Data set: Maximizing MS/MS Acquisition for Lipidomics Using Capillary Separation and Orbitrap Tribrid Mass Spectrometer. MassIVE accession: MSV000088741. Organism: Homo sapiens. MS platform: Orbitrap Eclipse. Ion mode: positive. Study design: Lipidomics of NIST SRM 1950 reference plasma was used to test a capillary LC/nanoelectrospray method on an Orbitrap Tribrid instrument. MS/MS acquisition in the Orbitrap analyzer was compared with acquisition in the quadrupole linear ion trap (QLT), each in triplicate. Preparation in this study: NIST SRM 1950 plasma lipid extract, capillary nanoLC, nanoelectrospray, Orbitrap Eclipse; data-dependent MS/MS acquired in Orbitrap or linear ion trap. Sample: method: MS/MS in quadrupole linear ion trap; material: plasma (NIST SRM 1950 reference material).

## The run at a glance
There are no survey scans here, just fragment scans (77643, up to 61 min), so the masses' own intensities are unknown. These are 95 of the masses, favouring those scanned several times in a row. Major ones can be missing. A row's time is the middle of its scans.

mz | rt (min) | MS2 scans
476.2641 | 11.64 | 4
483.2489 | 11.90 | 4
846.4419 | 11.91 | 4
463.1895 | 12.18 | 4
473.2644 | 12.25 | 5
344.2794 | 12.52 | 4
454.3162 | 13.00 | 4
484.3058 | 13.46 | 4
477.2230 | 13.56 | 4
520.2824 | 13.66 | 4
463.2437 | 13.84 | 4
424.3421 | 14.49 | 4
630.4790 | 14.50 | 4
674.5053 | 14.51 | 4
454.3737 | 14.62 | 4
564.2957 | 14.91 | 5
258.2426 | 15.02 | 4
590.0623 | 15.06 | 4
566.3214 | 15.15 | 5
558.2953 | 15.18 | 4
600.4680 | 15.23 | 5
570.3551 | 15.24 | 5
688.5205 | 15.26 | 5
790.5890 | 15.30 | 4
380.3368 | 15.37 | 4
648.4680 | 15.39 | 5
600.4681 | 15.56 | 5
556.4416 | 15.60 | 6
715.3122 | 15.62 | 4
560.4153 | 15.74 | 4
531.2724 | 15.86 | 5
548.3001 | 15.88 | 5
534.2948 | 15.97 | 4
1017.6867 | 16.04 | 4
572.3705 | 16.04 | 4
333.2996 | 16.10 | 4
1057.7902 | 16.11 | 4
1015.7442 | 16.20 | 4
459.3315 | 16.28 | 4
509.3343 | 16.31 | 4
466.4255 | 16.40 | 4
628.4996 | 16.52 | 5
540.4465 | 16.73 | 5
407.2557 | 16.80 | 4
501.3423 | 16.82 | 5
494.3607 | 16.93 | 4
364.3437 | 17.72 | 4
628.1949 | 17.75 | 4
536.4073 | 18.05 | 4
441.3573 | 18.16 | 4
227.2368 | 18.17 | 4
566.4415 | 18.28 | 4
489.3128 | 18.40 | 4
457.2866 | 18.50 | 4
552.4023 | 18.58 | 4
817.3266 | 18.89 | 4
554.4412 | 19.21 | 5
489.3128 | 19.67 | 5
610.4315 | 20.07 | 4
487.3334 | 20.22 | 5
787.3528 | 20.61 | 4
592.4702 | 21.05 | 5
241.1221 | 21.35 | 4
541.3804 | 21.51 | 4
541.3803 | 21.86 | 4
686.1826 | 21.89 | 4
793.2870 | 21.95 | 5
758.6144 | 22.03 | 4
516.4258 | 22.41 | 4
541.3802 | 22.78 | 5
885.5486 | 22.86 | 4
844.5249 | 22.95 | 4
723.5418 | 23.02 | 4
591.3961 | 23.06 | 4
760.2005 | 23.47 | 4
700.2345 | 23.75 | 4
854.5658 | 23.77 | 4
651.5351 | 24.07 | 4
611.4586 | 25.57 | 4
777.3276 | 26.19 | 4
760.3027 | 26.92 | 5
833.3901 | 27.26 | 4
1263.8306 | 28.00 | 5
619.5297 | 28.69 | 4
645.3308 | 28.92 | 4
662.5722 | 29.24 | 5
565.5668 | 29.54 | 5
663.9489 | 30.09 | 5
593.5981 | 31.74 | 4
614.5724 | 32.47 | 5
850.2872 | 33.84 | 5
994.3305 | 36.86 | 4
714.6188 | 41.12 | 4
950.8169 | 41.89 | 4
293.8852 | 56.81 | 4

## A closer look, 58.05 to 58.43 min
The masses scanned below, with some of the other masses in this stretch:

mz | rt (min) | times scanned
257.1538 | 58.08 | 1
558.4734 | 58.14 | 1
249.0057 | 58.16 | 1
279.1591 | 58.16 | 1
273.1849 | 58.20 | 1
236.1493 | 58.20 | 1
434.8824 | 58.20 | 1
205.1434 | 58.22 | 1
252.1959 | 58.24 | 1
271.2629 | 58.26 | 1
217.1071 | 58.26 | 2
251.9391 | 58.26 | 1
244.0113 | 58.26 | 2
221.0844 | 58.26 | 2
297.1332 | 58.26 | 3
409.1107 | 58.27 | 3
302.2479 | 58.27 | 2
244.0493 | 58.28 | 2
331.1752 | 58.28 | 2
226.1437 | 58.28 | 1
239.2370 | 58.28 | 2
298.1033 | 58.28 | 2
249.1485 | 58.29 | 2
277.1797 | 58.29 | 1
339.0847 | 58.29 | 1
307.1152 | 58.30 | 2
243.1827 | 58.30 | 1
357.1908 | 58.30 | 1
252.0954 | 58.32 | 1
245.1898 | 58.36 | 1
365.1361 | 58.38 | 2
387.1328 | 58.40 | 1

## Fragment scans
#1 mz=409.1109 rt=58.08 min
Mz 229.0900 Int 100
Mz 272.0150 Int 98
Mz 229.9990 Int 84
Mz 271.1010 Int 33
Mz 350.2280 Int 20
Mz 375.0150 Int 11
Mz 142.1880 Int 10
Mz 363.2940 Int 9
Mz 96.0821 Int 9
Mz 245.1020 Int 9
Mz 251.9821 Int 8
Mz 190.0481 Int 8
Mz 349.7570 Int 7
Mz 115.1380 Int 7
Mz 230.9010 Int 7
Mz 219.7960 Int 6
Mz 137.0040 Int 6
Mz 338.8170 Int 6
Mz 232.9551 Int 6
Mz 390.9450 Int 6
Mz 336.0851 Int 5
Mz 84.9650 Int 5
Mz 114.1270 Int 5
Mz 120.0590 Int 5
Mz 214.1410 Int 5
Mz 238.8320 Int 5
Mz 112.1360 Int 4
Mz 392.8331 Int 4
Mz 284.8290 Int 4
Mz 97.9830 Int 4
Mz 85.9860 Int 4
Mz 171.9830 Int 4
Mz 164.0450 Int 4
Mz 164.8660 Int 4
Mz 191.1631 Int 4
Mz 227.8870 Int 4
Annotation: Unknown.

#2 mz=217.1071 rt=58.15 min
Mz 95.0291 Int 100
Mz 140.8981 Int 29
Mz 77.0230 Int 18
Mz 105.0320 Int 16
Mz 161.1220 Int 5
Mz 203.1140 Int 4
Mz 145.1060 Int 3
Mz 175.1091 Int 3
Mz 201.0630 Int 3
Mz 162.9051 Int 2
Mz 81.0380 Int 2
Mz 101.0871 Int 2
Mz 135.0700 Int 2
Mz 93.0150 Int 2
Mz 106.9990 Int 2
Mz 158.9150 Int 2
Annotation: Best ion formula, uncertain: C10H17O5+. Another ion of the same compound would help confirm this. Some main peaks are unassigned, so the spectrum may be mixed.

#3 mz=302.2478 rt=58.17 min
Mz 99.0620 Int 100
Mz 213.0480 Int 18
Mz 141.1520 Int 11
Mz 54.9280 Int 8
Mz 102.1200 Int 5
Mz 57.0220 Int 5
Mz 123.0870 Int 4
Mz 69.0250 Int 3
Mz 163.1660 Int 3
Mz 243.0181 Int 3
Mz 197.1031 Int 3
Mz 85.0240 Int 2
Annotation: Best ion formula, uncertain: C20H32NO+. Some main peaks are unassigned, so the spectrum may be mixed.

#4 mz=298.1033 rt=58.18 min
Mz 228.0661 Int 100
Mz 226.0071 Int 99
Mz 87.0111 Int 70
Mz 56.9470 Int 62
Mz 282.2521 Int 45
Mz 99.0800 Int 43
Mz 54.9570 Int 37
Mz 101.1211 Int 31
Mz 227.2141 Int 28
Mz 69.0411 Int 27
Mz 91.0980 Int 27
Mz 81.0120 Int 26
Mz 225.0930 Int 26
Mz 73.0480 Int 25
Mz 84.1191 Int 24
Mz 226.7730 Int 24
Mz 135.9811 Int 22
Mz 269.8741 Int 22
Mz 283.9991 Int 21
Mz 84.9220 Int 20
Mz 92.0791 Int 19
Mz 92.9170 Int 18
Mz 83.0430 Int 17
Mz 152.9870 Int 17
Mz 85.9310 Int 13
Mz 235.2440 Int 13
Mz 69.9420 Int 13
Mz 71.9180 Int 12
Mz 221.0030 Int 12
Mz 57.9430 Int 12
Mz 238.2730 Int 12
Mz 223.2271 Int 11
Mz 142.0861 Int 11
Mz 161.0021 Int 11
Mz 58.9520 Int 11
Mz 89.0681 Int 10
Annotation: No confident match or formula.

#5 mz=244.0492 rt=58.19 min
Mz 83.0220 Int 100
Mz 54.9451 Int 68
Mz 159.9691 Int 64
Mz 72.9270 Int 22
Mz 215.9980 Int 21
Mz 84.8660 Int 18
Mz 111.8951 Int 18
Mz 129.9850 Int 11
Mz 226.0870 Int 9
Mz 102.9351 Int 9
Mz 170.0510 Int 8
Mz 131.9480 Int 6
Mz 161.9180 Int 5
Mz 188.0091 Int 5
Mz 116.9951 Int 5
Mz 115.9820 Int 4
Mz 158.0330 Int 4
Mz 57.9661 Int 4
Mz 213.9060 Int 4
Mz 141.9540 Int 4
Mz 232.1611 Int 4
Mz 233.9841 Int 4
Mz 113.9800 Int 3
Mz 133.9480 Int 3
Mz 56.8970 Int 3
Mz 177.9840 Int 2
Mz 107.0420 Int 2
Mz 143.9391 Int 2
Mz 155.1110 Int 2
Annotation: Likely inorganic or metal-containing ion.

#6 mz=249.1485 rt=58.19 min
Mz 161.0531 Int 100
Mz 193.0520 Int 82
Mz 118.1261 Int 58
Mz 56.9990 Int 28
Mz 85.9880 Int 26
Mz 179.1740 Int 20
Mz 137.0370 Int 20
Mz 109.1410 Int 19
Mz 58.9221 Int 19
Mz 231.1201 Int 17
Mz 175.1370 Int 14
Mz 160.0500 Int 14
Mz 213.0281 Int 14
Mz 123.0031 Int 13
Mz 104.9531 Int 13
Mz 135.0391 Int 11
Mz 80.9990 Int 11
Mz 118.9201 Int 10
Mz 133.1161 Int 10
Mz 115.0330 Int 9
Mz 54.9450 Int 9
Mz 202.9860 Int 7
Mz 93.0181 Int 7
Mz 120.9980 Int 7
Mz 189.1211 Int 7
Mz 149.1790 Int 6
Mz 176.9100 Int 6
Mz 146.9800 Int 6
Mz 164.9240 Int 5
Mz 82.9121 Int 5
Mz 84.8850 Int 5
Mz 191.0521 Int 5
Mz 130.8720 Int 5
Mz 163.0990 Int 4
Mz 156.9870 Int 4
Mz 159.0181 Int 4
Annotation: Best ion formula, uncertain: C15H21O3+. Some main peaks are unassigned, so the spectrum may be mixed.

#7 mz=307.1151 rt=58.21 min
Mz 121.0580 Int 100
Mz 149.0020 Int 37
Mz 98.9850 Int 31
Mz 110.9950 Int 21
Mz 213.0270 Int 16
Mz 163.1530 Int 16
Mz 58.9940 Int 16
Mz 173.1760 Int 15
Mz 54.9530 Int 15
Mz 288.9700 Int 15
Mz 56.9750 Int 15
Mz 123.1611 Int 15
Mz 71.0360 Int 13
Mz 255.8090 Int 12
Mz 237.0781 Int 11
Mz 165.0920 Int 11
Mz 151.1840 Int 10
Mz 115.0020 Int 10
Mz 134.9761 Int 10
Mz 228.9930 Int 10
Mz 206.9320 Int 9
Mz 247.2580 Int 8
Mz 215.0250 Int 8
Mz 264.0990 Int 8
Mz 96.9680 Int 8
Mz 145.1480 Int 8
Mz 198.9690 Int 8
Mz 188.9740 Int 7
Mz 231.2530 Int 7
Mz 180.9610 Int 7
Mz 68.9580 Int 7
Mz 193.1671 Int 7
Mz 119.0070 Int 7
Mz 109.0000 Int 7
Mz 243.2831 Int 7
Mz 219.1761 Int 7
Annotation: Best ion formula, uncertain: C14H20NaO6+. Another ion of the same compound would help confirm this. Some main peaks are unassigned, so the spectrum may be mixed.

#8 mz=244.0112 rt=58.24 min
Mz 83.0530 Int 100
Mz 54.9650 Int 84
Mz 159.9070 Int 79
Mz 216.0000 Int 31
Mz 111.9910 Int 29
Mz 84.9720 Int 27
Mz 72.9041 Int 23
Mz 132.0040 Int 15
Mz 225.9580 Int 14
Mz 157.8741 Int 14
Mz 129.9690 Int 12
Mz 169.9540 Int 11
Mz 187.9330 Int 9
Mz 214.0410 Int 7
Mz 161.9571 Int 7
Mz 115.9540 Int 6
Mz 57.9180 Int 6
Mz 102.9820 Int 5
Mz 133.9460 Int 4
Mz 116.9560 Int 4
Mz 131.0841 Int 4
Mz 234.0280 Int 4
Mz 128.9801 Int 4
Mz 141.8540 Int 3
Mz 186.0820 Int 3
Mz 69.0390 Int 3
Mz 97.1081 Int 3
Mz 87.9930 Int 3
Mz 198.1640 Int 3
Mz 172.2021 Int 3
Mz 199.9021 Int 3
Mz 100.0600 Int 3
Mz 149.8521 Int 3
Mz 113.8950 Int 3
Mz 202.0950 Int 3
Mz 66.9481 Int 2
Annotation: Likely inorganic or metal-containing ion.

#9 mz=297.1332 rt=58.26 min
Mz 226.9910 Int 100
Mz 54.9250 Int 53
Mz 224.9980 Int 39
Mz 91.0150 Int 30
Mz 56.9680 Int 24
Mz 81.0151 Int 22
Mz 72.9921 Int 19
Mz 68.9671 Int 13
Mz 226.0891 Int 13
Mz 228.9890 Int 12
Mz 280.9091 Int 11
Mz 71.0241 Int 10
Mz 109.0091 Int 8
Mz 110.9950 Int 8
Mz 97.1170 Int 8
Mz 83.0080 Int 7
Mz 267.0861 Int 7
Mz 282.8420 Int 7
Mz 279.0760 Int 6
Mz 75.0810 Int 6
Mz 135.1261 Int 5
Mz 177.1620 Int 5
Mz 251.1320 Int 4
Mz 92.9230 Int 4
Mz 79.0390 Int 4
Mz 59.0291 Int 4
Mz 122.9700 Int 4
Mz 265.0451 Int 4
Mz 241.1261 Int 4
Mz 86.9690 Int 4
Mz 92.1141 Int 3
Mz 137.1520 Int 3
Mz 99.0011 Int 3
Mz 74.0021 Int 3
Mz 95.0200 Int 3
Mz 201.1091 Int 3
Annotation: Unknown.

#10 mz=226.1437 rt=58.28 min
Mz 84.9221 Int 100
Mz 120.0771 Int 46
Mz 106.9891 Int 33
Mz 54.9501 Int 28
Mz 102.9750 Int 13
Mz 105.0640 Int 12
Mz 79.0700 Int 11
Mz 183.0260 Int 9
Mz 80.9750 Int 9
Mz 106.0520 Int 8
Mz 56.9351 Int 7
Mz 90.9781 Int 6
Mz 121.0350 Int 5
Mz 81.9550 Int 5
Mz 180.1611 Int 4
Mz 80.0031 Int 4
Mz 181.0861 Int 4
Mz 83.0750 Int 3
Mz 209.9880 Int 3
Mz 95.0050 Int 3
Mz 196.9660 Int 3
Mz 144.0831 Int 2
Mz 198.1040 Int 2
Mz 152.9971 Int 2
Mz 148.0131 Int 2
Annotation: Best ion formula, uncertain: C12H20NO3+.

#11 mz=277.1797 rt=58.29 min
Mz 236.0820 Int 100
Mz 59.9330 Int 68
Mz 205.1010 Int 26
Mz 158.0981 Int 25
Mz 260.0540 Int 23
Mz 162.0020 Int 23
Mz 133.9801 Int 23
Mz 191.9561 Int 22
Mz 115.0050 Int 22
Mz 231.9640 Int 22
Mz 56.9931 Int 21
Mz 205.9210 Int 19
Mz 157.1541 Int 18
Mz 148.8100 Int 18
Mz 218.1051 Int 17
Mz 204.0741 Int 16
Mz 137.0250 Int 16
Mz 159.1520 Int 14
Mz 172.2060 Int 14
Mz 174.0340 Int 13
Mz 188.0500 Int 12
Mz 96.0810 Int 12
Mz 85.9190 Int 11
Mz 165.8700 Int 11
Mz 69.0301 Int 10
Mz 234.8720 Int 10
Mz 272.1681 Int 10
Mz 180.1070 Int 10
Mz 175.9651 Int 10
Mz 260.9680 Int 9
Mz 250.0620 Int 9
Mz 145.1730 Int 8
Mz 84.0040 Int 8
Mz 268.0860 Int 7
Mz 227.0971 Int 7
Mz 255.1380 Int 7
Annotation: Best ion formula, uncertain: C17H25O3+. Another ion of the same compound would help confirm this. Some main peaks are unassigned, so the spectrum may be mixed.

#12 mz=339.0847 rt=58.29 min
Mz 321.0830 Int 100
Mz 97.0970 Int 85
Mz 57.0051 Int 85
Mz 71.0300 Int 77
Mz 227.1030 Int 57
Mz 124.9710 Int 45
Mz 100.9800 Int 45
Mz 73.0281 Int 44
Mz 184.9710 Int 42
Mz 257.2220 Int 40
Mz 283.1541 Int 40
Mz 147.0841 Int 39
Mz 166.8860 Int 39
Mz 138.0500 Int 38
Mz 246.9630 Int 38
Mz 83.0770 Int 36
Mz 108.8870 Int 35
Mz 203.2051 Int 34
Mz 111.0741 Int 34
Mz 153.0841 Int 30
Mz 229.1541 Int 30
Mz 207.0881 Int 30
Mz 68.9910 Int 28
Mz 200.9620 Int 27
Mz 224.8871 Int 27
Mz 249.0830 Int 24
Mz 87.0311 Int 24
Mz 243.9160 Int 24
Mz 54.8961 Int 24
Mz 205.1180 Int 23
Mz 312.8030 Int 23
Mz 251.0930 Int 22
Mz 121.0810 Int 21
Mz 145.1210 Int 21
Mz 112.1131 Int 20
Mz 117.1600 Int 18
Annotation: Unknown.

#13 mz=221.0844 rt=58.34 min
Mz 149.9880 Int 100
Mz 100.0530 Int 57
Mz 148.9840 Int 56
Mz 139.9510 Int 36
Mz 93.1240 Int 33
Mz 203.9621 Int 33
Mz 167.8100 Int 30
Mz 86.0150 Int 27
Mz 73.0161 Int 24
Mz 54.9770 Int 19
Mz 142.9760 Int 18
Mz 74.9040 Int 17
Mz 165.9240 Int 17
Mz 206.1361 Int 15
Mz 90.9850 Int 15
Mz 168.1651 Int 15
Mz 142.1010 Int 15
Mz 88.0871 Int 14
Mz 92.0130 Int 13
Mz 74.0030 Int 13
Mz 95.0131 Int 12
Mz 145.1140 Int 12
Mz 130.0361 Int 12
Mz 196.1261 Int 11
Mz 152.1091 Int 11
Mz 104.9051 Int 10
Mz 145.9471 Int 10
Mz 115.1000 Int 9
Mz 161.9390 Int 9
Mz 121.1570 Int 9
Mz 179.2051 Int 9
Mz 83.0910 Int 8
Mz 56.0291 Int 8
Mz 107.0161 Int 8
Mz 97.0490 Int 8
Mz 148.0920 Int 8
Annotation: Not annotated.

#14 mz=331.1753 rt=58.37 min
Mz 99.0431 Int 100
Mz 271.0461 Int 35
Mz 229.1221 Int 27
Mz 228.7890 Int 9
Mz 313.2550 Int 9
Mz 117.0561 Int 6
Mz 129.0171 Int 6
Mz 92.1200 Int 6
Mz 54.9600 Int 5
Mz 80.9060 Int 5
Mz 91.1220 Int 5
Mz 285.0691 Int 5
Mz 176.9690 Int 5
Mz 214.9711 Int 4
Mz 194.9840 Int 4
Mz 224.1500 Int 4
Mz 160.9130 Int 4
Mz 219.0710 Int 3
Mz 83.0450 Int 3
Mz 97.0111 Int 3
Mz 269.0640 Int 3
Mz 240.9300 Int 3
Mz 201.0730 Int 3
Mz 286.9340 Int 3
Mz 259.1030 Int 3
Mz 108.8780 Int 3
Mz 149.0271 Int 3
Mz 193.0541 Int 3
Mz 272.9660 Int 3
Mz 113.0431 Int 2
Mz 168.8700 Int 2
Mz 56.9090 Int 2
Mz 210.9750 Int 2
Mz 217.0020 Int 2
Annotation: Best ion formula, uncertain: C16H27O7+.
Peak assignments: 99.0431 C5H7O2+ | 129.0171 C5H5O4+ | 229.1221 C15H17O2+

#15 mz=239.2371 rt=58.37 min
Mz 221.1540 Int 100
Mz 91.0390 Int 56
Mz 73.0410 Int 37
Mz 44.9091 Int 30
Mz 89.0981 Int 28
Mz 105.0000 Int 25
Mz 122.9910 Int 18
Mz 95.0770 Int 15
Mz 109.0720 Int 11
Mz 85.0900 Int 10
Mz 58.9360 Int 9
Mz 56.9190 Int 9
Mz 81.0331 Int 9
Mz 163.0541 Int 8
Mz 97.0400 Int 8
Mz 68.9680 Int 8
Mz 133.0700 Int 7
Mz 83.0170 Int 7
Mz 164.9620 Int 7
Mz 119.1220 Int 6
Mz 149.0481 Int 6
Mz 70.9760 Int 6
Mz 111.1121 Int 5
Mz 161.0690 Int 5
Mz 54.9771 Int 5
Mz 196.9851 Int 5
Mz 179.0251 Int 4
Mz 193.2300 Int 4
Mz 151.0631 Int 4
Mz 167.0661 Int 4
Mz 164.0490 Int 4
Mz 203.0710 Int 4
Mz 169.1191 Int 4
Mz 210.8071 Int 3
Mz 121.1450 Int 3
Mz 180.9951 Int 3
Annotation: Unassigned.

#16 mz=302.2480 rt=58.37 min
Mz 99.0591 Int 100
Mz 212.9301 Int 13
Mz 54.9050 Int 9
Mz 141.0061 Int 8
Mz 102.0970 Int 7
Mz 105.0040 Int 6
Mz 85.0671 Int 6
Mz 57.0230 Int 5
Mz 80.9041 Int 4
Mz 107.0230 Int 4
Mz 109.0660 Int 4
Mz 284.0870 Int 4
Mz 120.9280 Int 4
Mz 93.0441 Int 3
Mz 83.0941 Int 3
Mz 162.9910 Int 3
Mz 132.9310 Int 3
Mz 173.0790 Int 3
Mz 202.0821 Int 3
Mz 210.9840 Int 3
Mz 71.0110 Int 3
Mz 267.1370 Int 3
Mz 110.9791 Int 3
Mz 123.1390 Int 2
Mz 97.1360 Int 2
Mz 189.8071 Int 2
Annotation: Best ion formula, uncertain: C20H32NO+. Some main peaks are unassigned, so the spectrum may be mixed.

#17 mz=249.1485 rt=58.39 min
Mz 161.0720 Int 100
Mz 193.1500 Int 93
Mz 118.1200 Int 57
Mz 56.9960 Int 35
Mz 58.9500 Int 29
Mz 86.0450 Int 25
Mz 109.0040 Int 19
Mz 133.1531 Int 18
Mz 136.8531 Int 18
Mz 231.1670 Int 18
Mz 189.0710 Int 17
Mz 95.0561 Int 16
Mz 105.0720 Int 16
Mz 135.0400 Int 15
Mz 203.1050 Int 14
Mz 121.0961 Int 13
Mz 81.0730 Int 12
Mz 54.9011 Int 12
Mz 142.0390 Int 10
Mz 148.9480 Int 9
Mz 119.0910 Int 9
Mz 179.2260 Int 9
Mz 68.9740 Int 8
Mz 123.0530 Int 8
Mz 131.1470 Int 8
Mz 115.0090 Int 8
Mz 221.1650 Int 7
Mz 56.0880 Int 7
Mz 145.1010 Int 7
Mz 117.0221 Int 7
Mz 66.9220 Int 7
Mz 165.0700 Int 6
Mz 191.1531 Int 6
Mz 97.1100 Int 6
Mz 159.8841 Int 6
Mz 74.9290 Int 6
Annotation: Best ion formula, uncertain: C15H21O3+. Some main peaks are unassigned, so the spectrum may be mixed.

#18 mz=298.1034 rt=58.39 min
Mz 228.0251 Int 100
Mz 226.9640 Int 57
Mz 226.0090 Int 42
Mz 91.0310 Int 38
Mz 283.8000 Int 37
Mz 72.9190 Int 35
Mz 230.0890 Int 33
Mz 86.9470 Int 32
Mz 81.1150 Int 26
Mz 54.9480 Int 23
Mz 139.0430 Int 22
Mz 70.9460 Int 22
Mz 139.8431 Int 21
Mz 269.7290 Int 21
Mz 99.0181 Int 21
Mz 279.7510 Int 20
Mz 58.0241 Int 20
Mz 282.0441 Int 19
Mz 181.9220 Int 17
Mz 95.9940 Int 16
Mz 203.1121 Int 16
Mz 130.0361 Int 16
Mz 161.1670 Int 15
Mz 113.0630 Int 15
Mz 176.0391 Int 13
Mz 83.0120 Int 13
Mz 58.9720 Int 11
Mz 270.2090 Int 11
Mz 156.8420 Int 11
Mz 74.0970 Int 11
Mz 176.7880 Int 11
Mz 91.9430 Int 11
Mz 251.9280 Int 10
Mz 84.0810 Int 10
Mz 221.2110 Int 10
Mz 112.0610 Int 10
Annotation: No confident match or formula.

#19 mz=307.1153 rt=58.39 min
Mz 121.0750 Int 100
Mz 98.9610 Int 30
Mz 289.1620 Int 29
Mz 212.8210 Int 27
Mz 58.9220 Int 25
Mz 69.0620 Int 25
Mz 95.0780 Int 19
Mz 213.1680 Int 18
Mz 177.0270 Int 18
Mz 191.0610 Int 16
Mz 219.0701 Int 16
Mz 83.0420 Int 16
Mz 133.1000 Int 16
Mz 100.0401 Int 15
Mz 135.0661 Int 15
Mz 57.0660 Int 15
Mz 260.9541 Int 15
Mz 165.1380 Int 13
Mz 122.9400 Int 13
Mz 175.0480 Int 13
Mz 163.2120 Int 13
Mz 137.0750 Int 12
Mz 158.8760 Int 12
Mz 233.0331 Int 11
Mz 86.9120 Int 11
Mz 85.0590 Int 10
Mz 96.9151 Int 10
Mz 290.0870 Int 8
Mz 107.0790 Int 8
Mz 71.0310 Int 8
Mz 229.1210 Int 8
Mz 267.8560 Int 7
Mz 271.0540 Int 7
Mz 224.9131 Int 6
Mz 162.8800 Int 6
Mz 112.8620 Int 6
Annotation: Best ion formula, uncertain: C14H20NaO6+. Another ion of the same compound would help confirm this. Some main peaks are unassigned, so the spectrum may be mixed.

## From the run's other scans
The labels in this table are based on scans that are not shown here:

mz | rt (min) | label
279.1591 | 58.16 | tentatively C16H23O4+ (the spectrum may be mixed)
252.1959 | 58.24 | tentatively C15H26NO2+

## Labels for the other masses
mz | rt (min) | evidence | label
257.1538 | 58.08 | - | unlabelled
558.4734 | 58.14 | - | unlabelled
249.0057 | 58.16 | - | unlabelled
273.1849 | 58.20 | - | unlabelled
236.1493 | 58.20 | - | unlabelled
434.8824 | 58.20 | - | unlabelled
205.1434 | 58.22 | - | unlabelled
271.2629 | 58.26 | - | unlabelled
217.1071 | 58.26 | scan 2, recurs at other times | tentatively C10H17O5+ (the spectrum may be mixed) (perhaps background, or a peak's tail)
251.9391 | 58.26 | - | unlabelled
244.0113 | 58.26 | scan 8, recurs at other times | probably an inorganic or metal-containing ion (perhaps background, or a peak's tail)
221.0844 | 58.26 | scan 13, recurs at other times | unlabelled (perhaps background, or a peak's tail)
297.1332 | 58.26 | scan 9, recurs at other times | unlabelled (perhaps background, or a peak's tail)
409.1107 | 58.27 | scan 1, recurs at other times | unlabelled (perhaps background, or a peak's tail)
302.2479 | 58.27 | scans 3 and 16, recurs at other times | tentatively C20H32NO+ (the spectrum may be mixed) (perhaps background, or a peak's tail)
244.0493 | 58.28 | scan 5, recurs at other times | probably an inorganic or metal-containing ion (perhaps background, or a peak's tail)
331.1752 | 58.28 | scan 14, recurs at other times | tentatively C16H27O7+ (perhaps background, or a peak's tail)
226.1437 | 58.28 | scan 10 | tentatively C12H20NO3+
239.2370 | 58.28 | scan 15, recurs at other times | unlabelled (perhaps background, or a peak's tail)
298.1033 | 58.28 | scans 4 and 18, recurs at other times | unlabelled (perhaps background, or a peak's tail)
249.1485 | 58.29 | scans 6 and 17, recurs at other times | tentatively C15H21O3+ (the spectrum may be mixed) (perhaps background, or a peak's tail)
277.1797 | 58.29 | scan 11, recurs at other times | tentatively C17H25O3+ (the spectrum may be mixed) (perhaps background, or a peak's tail)
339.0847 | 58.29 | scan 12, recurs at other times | unlabelled (perhaps background, or a peak's tail)
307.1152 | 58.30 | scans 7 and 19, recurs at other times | tentatively C14H20NaO6+ (the spectrum may be mixed) (perhaps background, or a peak's tail)
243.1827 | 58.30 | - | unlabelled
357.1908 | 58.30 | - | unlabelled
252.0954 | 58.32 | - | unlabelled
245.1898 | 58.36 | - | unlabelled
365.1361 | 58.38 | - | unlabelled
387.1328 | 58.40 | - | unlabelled